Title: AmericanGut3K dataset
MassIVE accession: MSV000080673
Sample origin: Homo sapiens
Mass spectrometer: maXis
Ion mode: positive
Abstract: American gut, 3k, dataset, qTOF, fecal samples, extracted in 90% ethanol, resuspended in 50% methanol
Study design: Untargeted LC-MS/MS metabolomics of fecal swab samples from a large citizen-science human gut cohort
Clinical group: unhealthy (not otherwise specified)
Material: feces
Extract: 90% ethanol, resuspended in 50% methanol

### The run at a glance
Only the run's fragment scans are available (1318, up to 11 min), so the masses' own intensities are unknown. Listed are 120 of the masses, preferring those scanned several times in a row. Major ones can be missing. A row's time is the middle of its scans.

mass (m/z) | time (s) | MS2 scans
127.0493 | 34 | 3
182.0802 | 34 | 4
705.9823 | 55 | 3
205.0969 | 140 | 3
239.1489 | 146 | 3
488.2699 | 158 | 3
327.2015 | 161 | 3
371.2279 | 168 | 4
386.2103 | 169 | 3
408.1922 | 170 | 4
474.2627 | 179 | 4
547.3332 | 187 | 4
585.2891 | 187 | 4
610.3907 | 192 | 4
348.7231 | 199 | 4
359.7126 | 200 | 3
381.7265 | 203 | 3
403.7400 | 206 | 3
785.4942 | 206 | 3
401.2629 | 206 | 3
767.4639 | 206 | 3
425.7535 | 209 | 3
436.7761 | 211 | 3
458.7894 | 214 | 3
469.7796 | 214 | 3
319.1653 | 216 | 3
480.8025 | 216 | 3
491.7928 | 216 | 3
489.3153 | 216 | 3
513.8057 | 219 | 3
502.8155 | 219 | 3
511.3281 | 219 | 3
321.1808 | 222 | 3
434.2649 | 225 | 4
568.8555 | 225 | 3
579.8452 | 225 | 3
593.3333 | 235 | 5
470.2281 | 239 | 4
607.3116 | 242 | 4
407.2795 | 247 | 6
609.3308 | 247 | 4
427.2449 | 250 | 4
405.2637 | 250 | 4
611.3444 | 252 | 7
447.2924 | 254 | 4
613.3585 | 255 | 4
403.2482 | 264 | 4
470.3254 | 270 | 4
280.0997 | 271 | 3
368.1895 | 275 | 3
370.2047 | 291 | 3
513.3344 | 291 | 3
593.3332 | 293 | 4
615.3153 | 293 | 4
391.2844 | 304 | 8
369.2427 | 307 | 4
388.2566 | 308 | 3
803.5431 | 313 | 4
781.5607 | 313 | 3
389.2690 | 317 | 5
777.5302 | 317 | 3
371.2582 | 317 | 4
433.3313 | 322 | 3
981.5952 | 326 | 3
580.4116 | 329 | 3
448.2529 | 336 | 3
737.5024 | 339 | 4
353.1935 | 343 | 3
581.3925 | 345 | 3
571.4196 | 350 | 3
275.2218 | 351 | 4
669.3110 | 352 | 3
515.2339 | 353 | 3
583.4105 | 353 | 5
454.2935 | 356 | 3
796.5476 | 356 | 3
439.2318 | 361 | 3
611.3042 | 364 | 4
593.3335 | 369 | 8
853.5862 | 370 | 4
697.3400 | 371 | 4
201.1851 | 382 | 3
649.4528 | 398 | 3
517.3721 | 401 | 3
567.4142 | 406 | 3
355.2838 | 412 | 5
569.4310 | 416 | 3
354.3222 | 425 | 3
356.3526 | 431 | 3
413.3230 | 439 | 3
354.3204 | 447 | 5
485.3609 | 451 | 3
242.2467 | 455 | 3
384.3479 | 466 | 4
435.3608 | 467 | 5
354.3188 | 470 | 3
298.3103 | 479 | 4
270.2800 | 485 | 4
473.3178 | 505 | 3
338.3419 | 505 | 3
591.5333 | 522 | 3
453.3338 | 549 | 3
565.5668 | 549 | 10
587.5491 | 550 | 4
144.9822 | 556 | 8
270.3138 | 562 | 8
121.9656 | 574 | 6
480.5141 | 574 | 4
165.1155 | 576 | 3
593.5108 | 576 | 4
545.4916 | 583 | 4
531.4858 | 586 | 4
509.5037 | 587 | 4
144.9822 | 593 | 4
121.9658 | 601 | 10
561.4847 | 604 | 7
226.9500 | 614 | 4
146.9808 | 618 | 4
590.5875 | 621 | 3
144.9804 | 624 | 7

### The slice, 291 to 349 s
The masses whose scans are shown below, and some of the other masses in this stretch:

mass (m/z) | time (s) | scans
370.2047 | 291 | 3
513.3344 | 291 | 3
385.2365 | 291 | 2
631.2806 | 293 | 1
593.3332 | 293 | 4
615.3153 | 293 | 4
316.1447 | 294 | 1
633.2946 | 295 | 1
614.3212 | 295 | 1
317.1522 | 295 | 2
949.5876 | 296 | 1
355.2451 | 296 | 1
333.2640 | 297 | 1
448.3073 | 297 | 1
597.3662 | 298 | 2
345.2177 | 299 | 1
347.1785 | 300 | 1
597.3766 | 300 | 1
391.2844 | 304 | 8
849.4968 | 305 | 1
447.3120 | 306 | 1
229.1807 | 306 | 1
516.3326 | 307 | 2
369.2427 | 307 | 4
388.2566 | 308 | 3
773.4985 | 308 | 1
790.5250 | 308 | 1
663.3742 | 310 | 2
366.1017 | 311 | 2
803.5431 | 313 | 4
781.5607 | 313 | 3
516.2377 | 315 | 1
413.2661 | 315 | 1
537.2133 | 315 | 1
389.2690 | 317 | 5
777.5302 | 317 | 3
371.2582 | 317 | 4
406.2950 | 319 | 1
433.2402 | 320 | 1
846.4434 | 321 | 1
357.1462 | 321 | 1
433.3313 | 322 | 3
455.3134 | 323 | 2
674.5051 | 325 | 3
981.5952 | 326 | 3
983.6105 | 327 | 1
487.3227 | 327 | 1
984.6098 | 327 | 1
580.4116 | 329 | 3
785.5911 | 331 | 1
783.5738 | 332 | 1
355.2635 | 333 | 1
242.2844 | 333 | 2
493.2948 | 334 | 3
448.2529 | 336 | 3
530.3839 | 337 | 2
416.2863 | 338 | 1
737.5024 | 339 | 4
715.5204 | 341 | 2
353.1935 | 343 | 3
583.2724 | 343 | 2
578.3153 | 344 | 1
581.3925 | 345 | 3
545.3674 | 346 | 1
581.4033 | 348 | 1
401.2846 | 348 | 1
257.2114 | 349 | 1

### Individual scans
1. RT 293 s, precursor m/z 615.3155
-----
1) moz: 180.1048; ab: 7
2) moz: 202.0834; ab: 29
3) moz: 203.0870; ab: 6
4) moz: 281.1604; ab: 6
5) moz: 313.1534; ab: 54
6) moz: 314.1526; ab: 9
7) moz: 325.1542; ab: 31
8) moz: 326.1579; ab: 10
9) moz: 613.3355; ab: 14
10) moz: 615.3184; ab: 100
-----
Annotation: Likely formula C33H44N4O6 ([M+Na]+, ion C33H44N4NaO6+).
Peak assignments: 615.3184 = C33H44N4NaO6+ precursor; 202.0834 = C10H13NNaO2+
Ranked candidates for C33H44N4O6 [M+Na]+: CCC1=C(C)C(Cc2[nH]c(Cc3[nH]c(CC4NC(=O)C(CC)=C4C)c(C)c3CCC(=O)O)c(CCC(=O)O)c2C)NC1=O (27%); Urobilinogen, CCC1=C(C)C(Cc2[nH]c(Cc3[nH]c(CC4NC(=O)C(C)=C4CC)c(C)c3CCC(=O)O)c(CCC(=O)O)c2C)NC1=O (26%); other (47%)

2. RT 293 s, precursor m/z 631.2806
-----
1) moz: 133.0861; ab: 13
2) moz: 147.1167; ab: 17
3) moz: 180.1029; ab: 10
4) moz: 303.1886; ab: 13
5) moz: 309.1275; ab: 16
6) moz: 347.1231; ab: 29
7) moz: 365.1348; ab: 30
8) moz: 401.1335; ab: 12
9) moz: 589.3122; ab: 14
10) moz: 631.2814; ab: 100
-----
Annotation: Low-mass fragments fit 147.1167 C11H15+, 133.0861 C6H13O3+.

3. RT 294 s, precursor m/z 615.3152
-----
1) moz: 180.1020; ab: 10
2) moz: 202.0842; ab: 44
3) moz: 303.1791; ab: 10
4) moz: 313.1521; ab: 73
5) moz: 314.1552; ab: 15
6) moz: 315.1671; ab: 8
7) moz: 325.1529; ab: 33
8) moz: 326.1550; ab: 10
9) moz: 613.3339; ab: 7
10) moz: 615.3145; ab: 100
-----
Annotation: Tentatively Urobilinogen, CCC1=C(C)C(Cc2[nH]c(Cc3[nH]c(CC4NC(=O)C(C)=C4CC)c(C)c3CCC(=O)O)c(CCC(=O)O)c2C)NC1=O (C33H44N4O6, [M+Na]+).
Peak assignments: 615.3145 = C33H44N4NaO6+ precursor; 202.0842 = C10H13NNaO2+; 180.1020 = C10H14NO2+
Ranked candidates for C33H44N4O6 [M+Na]+: Urobilinogen, CCC1=C(C)C(Cc2[nH]c(Cc3[nH]c(CC4NC(=O)C(C)=C4CC)c(C)c3CCC(=O)O)c(CCC(=O)O)c2C)NC1=O (54%); CCC1=C(C)C(Cc2[nH]c(Cc3[nH]c(CC4NC(=O)C(CC)=C4C)c(C)c3CCC(=O)O)c(CCC(=O)O)c2C)NC1=O (16%); other (30%)

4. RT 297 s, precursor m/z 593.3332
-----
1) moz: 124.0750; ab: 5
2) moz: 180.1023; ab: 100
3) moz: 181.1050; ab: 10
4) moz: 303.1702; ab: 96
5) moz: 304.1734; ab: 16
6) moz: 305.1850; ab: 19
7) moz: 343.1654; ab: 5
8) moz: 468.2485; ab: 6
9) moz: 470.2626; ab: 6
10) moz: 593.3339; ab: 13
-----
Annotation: Elutes with scan 3, and the two masses fit one molecule, C33H44N4O6, as [M+Na]+ there and [M+H]+ here. Tentatively Urobilinogen, CCC1=C(C)C(Cc2[nH]c(Cc3[nH]c(CC4NC(=O)C(C)=C4CC)c(C)c3CCC(=O)O)c(CCC(=O)O)c2C)NC1=O (C33H44N4O6, [M+H]+).
Peak assignments: 593.3339 = C33H45N4O6+ precursor; 470.2626 = C26H36N3O5+; 468.2485 = C26H34N3O5+; 343.1654 = C19H23N2O4+; 305.1850 = C17H25N2O3+; 303.1702 = C17H23N2O3+; 180.1023 = C10H14NO2+; 124.0750 = C7H10NO+
Ranked candidates for C33H44N4O6 [M+H]+: Urobilinogen, CCC1=C(C)C(Cc2[nH]c(Cc3[nH]c(CC4NC(=O)C(C)=C4CC)c(C)c3CCC(=O)O)c(CCC(=O)O)c2C)NC1=O (65%); CCC1=C(C)C(Cc2[nH]c(Cc3[nH]c(CC4NC(=O)C(CC)=C4C)c(C)c3CCC(=O)O)c(CCC(=O)O)c2C)NC1=O (6%); other (29%)

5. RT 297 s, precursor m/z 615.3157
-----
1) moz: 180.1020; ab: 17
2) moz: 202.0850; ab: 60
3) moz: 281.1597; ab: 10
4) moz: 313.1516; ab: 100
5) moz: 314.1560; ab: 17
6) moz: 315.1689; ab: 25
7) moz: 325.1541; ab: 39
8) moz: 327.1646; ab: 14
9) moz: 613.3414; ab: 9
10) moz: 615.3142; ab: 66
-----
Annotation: Tentatively Urobilinogen, CCC1=C(C)C(Cc2[nH]c(Cc3[nH]c(CC4NC(=O)C(C)=C4CC)c(C)c3CCC(=O)O)c(CCC(=O)O)c2C)NC1=O (C33H44N4O6, [M+Na]+).
Peak assignments: 615.3142 = C33H44N4NaO6+ precursor; 281.1597 = C13H21N4O3+; 202.0850 = C12H12NO2+; 180.1020 = C10H14NO2+
Ranked candidates for C33H44N4O6 [M+Na]+: Urobilinogen, CCC1=C(C)C(Cc2[nH]c(Cc3[nH]c(CC4NC(=O)C(C)=C4CC)c(C)c3CCC(=O)O)c(CCC(=O)O)c2C)NC1=O (54%); CCC1=C(C)C(Cc2[nH]c(Cc3[nH]c(CC4NC(=O)C(CC)=C4C)c(C)c3CCC(=O)O)c(CCC(=O)O)c2C)NC1=O (16%); other (30%)

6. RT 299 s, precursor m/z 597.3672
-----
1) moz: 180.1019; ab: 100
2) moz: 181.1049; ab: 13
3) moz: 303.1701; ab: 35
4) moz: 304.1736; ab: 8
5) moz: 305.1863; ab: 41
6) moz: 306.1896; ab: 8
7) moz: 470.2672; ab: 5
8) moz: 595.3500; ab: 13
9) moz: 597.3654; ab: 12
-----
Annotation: [M+H]+ of C33H48N4O6, probably Stercobilinogen, CCC1C(=O)NC(Cc2[nH]c(Cc3[nH]c(CC4NC(=O)C(C)C4CC)c(C)c3CCC(=O)O)c(CCC(=O)O)c2C)C1C.
Peak assignments: 597.3654 = C33H49N4O6+ precursor; 470.2672 = C31H36NO3+; 305.1863 = C17H25N2O3+; 303.1701 = C17H23N2O3+; 180.1019 = C10H14NO2+
Ranked candidates for C33H48N4O6 [M+H]+: Stercobilinogen, CCC1C(=O)NC(Cc2[nH]c(Cc3[nH]c(CC4NC(=O)C(C)C4CC)c(C)c3CCC(=O)O)c(CCC(=O)O)c2C)C1C (71%); other (29%)

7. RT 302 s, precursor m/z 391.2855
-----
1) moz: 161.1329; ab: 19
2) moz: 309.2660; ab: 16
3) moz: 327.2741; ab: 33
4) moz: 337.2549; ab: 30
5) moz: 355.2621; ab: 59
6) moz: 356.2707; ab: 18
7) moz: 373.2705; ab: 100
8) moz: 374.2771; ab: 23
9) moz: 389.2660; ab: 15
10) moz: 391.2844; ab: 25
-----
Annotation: Likely formula C24H38O4 ([M+H]+, ion C24H39O4+).
Peak assignments: 391.2844 = C24H39O4+ precursor; 373.2705 = C24H37O3+ (H2O lost); 356.2707 = C24H36O2+•; 355.2621 = C24H35O2+ (2 H2O lost); 161.1329 = C12H17+

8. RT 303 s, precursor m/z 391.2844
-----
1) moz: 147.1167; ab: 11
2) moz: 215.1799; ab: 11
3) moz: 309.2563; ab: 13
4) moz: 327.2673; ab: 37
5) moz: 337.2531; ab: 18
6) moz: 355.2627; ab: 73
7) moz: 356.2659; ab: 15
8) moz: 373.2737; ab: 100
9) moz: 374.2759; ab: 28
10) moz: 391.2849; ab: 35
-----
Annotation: Tentatively 12-Ketolithocholic acid, CC(CCC(=O)O)C1CCC2C3CCC4CC(O)CCC4(C)C3CC(=O)C12C (C24H38O4, [M+H]+). Likely class: Steroids and steroid derivatives.
Peak assignments: 391.2849 = C24H39O4+ precursor; 373.2737 = C24H37O3+ (H2O lost); 355.2627 = C24H35O2+ (2 H2O lost); 337.2531 = C24H33O+ (3 H2O lost); 327.2673 = C23H35O+ (CH2O2 + H2O lost); 309.2563 = C23H33+; 215.1799 = C16H23+; 147.1167 = C11H15+
Ranked candidates for C24H38O4 [M+H]+: 12-Ketolithocholic acid, CC(CCC(=O)O)C1CCC2C3CCC4CC(O)CCC4(C)C3CC(=O)C12C (59%); CC(CCC(=O)O)C1CCC2C3CCC4CCCCC4(C)C3C(=O)C(O)C12C (7%); 3beta-Hydroxy-11-oxo-5beta-cholan-24-oic Acid, CC(CCC(=O)O)C1CCC2C3CCC4CC(O)CCC4(C)C3C(=O)CC12C (4%); 3a,7k-chenodeoxy-cholic-acid, CC(CCC(=O)O)C1CCC2C3C(=O)CC4CC(O)CCC4(C)C3CCC12C (4%); 7beta-Hydroxy-12-oxo-5beta-cholan-24-oic Acid, CC(CCC(=O)O)C1CCC2C3C(O)CC4CCCCC4(C)C3CC(=O)C12C (4%); other (22%)

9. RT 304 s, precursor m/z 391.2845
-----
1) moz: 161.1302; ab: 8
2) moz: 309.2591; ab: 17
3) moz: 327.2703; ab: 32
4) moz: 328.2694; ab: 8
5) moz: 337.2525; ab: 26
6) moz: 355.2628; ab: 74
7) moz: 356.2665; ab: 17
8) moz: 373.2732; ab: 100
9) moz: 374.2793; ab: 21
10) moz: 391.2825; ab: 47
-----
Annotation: Tentatively 12-Ketolithocholic acid, CC(CCC(=O)O)C1CCC2C3CCC4CC(O)CCC4(C)C3CC(=O)C12C (C24H38O4, [M+H]+). Likely class: Steroids and steroid derivatives.
Peak assignments: 391.2825 = C24H39O4+ precursor; 373.2732 = C24H37O3+ (H2O lost); 355.2628 = C24H35O2+ (2 H2O lost); 337.2525 = C24H33O+ (3 H2O lost)
Ranked candidates for C24H38O4 [M+H]+: 12-Ketolithocholic acid, CC(CCC(=O)O)C1CCC2C3CCC4CC(O)CCC4(C)C3CC(=O)C12C (58%); CC(CCC(=O)O)C1CCC2C3CCC4CCCCC4(C)C3C(=O)C(O)C12C (7%); 3beta-Hydroxy-11-oxo-5beta-cholan-24-oic Acid, CC(CCC(=O)O)C1CCC2C3CCC4CC(O)CCC4(C)C3C(=O)CC12C (4%); 3a,7k-chenodeoxy-cholic-acid, CC(CCC(=O)O)C1CCC2C3C(=O)CC4CC(O)CCC4(C)C3CCC12C (4%); 7beta-Hydroxy-12-oxo-5beta-cholan-24-oic Acid, CC(CCC(=O)O)C1CCC2C3C(O)CC4CCCCC4(C)C3CC(=O)C12C (4%); other (23%)

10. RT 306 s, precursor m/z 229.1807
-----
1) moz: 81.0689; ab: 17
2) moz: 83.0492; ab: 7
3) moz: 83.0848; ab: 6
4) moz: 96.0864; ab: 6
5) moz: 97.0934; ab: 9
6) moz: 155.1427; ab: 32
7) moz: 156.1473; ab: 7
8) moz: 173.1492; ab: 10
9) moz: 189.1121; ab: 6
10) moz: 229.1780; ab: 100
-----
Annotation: Best ion formula, uncertain: C13H25O3+.
Peak assignments: 229.1780 = C13H25O3+ precursor; 155.1427 = C10H19O+ (C3H6O2 lost); 83.0848 = C6H11+; 83.0492 = C5H7O+; 81.0689 = C6H9+

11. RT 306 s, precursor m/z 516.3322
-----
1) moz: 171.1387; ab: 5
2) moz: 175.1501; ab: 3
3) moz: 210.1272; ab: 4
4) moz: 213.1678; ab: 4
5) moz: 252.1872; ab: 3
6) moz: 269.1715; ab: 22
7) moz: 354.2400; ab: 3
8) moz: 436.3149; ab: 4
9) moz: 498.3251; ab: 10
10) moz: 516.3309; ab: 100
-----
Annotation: Low-mass fragments fit 171.1387 C10H19O2+.

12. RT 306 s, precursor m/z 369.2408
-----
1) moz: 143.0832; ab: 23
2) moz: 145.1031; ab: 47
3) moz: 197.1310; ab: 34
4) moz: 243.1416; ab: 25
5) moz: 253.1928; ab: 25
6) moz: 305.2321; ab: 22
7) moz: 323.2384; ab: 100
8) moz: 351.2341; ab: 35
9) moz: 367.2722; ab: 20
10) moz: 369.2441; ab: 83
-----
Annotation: Ion formula C24H33O3+; adduct and structure open. This scan alone may not settle the call.

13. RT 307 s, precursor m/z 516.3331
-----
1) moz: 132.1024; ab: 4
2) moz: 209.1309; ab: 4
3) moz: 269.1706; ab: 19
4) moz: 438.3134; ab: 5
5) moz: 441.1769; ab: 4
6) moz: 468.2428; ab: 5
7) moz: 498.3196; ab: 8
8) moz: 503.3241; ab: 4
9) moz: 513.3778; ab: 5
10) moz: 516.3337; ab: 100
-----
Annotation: Precursor loses H2O to 498.3196. Low-mass fragments fit 132.1024 C6H14NO2+.

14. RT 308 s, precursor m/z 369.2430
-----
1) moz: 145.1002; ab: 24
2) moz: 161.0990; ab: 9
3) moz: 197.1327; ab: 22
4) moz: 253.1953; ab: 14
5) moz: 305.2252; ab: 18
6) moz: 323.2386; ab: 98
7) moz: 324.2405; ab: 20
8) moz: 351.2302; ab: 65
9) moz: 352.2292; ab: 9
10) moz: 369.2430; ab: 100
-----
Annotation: Ion formula C24H33O3+; adduct and structure open. This scan alone may not settle the call.
Peak assignments: 369.2430 = C24H33O3+ precursor; 351.2302 = C24H31O2+ (H2O lost); 305.2252 = C23H29+ (CH2O2 + H2O lost); 253.1953 = C19H25+; 197.1327 = C15H17+; 145.1002 = C11H13+

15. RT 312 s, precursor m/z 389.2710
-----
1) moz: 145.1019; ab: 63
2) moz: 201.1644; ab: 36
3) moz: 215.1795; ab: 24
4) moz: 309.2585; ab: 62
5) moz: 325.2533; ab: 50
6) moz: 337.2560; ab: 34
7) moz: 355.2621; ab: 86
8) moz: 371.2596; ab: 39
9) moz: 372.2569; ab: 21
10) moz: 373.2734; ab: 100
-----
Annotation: Ion formula C24H37O4+; adduct and structure open.

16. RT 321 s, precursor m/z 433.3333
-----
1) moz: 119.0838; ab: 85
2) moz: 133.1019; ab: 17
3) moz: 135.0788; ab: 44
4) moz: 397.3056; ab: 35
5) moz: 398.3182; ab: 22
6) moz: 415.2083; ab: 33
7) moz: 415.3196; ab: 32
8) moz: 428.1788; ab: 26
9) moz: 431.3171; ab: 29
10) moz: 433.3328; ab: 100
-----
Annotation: Ion formula C27H45O4+; adduct and structure open. This scan alone may not settle the call.

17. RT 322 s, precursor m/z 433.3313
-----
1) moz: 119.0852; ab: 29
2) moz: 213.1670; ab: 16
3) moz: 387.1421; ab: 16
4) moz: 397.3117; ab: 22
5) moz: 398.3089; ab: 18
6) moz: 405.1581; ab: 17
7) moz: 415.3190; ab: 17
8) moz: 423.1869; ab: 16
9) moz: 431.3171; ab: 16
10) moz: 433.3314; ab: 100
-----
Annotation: Ion formula C27H45O4+; adduct and structure open.

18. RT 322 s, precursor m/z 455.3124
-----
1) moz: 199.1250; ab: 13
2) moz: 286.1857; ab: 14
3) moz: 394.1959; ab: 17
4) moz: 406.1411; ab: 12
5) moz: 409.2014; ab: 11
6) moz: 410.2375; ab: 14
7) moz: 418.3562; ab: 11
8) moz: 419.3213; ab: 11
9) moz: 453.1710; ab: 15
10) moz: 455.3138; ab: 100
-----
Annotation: Ion formula C27H44NaO4+; adduct and structure open. Another ion of the same compound would help confirm this. Much of the strong signal is not assigned to this ion.

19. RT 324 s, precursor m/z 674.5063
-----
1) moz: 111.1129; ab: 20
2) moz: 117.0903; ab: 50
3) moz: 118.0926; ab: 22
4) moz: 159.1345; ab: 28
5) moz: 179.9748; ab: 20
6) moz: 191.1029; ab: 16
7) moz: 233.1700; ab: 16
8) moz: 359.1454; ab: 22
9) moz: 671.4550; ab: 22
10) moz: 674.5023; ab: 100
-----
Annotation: Best ion formula, uncertain: C33H72NO12+. This scan alone may not settle the call.

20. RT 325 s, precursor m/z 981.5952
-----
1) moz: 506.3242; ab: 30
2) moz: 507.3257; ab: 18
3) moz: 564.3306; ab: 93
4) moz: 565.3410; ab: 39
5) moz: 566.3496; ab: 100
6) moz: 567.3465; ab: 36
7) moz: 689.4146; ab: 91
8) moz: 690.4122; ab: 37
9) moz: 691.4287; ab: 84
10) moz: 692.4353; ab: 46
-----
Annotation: Best ion formula, uncertain: C46H92N2NaO14P2+. Another ion of the same compound would help confirm this.
Peak assignments: 690.4122 = C31H66NO11P2+

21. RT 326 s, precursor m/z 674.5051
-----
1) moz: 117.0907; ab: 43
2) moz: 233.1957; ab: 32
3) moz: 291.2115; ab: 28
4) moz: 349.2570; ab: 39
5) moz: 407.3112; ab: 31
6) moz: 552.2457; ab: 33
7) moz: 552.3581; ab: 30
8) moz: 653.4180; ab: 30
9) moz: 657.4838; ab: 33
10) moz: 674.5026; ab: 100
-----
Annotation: Best ion formula, uncertain: C33H72NO12+. This scan alone may not settle the call.

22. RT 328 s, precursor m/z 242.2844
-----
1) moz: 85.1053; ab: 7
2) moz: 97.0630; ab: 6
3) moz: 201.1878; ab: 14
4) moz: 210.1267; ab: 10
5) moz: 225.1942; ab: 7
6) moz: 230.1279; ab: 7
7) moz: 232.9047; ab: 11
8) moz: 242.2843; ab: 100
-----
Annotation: Best ion formula, uncertain: C16H36N+.

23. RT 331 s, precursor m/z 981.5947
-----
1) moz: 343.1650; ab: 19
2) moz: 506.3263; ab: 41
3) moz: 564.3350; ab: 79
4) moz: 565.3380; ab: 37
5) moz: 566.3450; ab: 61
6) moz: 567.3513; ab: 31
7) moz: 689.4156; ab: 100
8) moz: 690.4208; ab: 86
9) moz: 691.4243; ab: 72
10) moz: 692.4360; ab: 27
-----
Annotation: Tentatively the lipid LPE 18:1 (C23H46NO7P, [2M+Na]+). Another ion of the same compound would help confirm this.

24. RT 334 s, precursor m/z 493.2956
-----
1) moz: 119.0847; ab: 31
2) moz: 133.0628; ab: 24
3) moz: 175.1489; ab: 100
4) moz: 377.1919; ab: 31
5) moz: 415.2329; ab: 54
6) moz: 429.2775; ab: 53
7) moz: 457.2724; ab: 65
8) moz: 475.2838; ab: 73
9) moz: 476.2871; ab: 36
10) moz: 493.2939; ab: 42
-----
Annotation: Best ion formula, uncertain: C31H41O5+.
Peak assignments: 493.2939 = C31H41O5+ precursor; 475.2838 = C31H39O4+ (H2O lost); 457.2724 = C31H37O3+ (2 H2O lost); 429.2775 = C30H37O2+ (CH2O2 + H2O lost); 175.1489 = C13H19+; 119.0847 = C9H11+

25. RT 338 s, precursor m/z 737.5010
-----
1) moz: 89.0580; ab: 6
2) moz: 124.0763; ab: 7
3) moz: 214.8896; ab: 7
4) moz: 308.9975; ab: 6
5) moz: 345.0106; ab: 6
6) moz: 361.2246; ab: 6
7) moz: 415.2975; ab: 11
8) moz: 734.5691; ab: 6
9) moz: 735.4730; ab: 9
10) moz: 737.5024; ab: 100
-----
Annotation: Best ion formula, uncertain: C36H74NaO13+. Another ion of the same compound would help confirm this.

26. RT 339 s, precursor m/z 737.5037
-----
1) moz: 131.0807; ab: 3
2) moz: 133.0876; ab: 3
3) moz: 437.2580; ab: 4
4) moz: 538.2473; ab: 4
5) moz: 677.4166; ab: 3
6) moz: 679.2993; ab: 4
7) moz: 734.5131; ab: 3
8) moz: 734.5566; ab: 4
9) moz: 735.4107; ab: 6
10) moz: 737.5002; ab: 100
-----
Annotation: Ion formula C36H74NaO13+; adduct and structure open. Another ion of the same compound would help confirm this.

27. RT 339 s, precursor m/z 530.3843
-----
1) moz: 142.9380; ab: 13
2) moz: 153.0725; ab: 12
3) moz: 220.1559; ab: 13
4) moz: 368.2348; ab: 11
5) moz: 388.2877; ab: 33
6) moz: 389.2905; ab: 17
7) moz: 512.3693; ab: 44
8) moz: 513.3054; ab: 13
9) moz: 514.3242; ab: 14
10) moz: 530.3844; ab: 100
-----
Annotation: Best ion formula, uncertain: C32H52NO5+.

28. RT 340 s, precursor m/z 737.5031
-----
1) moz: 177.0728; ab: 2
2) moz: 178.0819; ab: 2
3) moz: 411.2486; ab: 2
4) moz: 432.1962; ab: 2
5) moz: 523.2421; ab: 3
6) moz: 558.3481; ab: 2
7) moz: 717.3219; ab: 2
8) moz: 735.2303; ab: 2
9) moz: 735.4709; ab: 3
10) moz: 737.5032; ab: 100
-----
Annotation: Best ion formula, uncertain: C36H74NaO13+. Another ion of the same compound would help confirm this.

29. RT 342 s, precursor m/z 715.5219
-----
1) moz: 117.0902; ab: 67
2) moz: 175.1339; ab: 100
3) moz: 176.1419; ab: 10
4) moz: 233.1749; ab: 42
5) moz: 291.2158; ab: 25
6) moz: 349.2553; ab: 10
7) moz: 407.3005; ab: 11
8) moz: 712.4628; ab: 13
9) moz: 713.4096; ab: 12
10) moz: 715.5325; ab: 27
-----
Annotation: Best ion formula, uncertain: C36H75O13+. This scan alone may not settle the call.
Peak assignments: 407.3005 = C21H43O7+; 291.2158 = C15H31O5+; 233.1749 = C12H25O4+; 117.0902 = C6H13O2+
Ranked candidates for C36H74O13 [M+H]+: PPG (12), CC(O)COC(C)COC(C)COC(C)COC(C)COC(C)COC(C)COC(C)COC(C)COC(C)COC(C)COC(C)CO (31%); OCCCOCCCOCCCOCCCOCCCOCCCOCCCOCCCOCCCOCCCOCCCOCCCO (12%); COCCOCCCOCCCOCCCOCCCOCCCOCCCOCCCOCCCOCCCOCCCOCCCO (6%); other (51%)

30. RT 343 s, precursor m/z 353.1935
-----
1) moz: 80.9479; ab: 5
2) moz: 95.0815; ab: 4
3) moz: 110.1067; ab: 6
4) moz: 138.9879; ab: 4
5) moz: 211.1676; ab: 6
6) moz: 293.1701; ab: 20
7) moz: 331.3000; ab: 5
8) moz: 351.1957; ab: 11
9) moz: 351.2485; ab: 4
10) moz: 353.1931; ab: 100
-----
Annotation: Best ion formula, uncertain: C17H30NaO6+.

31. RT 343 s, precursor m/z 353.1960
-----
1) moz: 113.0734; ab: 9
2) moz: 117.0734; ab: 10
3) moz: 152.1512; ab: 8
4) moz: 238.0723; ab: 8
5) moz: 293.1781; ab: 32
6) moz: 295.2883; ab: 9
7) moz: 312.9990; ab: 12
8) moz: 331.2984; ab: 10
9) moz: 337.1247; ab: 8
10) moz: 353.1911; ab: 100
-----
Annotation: Best ion formula, uncertain: C17H30NaO6+. This scan alone may not settle the call.

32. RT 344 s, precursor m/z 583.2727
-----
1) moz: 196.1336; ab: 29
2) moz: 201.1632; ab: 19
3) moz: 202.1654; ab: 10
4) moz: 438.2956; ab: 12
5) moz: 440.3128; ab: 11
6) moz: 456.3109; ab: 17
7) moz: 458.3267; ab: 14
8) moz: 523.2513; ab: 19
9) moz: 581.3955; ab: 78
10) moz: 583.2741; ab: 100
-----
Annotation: Likely formula C27H44O12 ([M+Na]+, ion C27H44NaO12+).

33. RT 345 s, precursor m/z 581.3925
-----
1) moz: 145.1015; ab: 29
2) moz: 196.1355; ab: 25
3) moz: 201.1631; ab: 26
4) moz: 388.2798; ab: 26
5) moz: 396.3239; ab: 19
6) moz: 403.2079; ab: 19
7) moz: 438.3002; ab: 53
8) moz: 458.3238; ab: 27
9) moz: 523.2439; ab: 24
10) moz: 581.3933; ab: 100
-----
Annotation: Low-mass fragments fit 145.1015 C11H13+.

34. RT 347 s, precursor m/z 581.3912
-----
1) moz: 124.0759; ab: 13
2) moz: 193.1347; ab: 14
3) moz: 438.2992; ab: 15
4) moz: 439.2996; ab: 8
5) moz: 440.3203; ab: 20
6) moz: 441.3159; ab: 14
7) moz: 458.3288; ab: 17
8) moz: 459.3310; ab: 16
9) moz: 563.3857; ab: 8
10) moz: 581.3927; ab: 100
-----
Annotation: Low-mass fragments fit 124.0759 C7H10NO+.

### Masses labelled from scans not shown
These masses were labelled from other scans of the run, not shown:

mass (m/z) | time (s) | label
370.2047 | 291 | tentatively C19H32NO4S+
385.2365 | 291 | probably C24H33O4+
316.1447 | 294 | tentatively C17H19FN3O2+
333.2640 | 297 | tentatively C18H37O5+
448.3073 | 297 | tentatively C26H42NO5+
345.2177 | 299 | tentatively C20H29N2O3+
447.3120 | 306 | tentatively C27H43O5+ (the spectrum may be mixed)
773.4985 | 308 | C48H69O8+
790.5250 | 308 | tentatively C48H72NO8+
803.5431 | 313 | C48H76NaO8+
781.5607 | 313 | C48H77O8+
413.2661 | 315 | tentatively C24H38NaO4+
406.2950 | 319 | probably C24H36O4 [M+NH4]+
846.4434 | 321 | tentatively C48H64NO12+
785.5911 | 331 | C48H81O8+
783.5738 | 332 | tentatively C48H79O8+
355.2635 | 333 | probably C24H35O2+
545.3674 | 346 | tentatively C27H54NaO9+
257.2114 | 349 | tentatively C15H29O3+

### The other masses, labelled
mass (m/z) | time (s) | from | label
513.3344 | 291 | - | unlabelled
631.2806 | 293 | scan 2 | unlabelled
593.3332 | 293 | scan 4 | tentatively Urobilinogen, C33H44N4O6 [M+H]+
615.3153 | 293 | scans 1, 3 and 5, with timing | probably [M+Na]+ of the molecule that gives 593.3332 (tentatively Urobilinogen)
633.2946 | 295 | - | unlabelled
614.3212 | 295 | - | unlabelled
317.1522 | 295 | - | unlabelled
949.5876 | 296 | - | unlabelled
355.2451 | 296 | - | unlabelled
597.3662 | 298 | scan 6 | likely Stercobilinogen, C33H48N4O6 [M+H]+
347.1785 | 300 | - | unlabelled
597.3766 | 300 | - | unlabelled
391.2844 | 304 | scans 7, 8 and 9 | tentatively 12-Ketolithocholic acid, C24H38O4 [M+H]+
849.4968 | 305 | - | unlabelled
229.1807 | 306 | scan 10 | tentatively C13H25O3+
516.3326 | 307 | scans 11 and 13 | unlabelled
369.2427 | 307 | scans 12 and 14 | probably C24H33O3+
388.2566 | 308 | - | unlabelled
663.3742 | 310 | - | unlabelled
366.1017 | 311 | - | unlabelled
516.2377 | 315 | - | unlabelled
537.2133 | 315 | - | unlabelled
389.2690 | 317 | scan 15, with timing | probably [M+H]+ of the molecule that gives 406.2950 (C24H36O4)
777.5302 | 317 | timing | probably [2M+H]+ of the molecule that gives 406.2950 (C24H36O4)
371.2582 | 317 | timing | probably [M+H-H2O]+ of the molecule that gives 406.2950 (C24H36O4)
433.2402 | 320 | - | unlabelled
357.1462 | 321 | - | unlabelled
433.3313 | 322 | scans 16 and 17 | probably C27H45O4+
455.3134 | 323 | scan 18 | probably C27H44NaO4+ (the spectrum may be mixed)
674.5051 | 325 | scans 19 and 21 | tentatively C33H72NO12+
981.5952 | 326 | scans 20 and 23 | tentatively LPE 18:1, C23H46NO7P [2M+Na]+
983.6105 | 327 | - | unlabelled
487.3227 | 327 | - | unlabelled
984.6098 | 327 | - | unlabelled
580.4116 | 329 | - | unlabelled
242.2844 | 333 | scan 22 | tentatively C16H36N+
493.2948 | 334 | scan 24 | tentatively C31H41O5+
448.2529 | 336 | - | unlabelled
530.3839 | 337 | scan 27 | tentatively C32H52NO5+
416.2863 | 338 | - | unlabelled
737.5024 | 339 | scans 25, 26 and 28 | tentatively C36H74NaO13+
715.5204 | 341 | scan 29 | tentatively C36H75O13+
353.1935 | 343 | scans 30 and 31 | tentatively C17H30NaO6+
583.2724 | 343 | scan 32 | probably C27H44O12 [M+Na]+
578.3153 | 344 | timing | probably [M+NH4]+ of the molecule that gives 583.2724 (C27H44O12)
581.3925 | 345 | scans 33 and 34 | unlabelled
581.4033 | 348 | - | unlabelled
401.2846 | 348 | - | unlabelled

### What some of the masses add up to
- At 293 s, 2 masses probably come from one molecule, tentatively Urobilinogen (C33H44N4O6): 593.3332 [M+H]+ and 615.3153 [M+Na]+.
- At 319 s, 4 masses probably come from one molecule, C24H36O4: 406.2950 [M+NH4]+, 389.2690 [M+H]+, 371.2582 [M+H-H2O]+ and 777.5302 [2M+H]+.
- At 343 s, 2 masses probably come from one molecule, C27H44O12: 583.2724 [M+Na]+ and 578.3153 [M+NH4]+.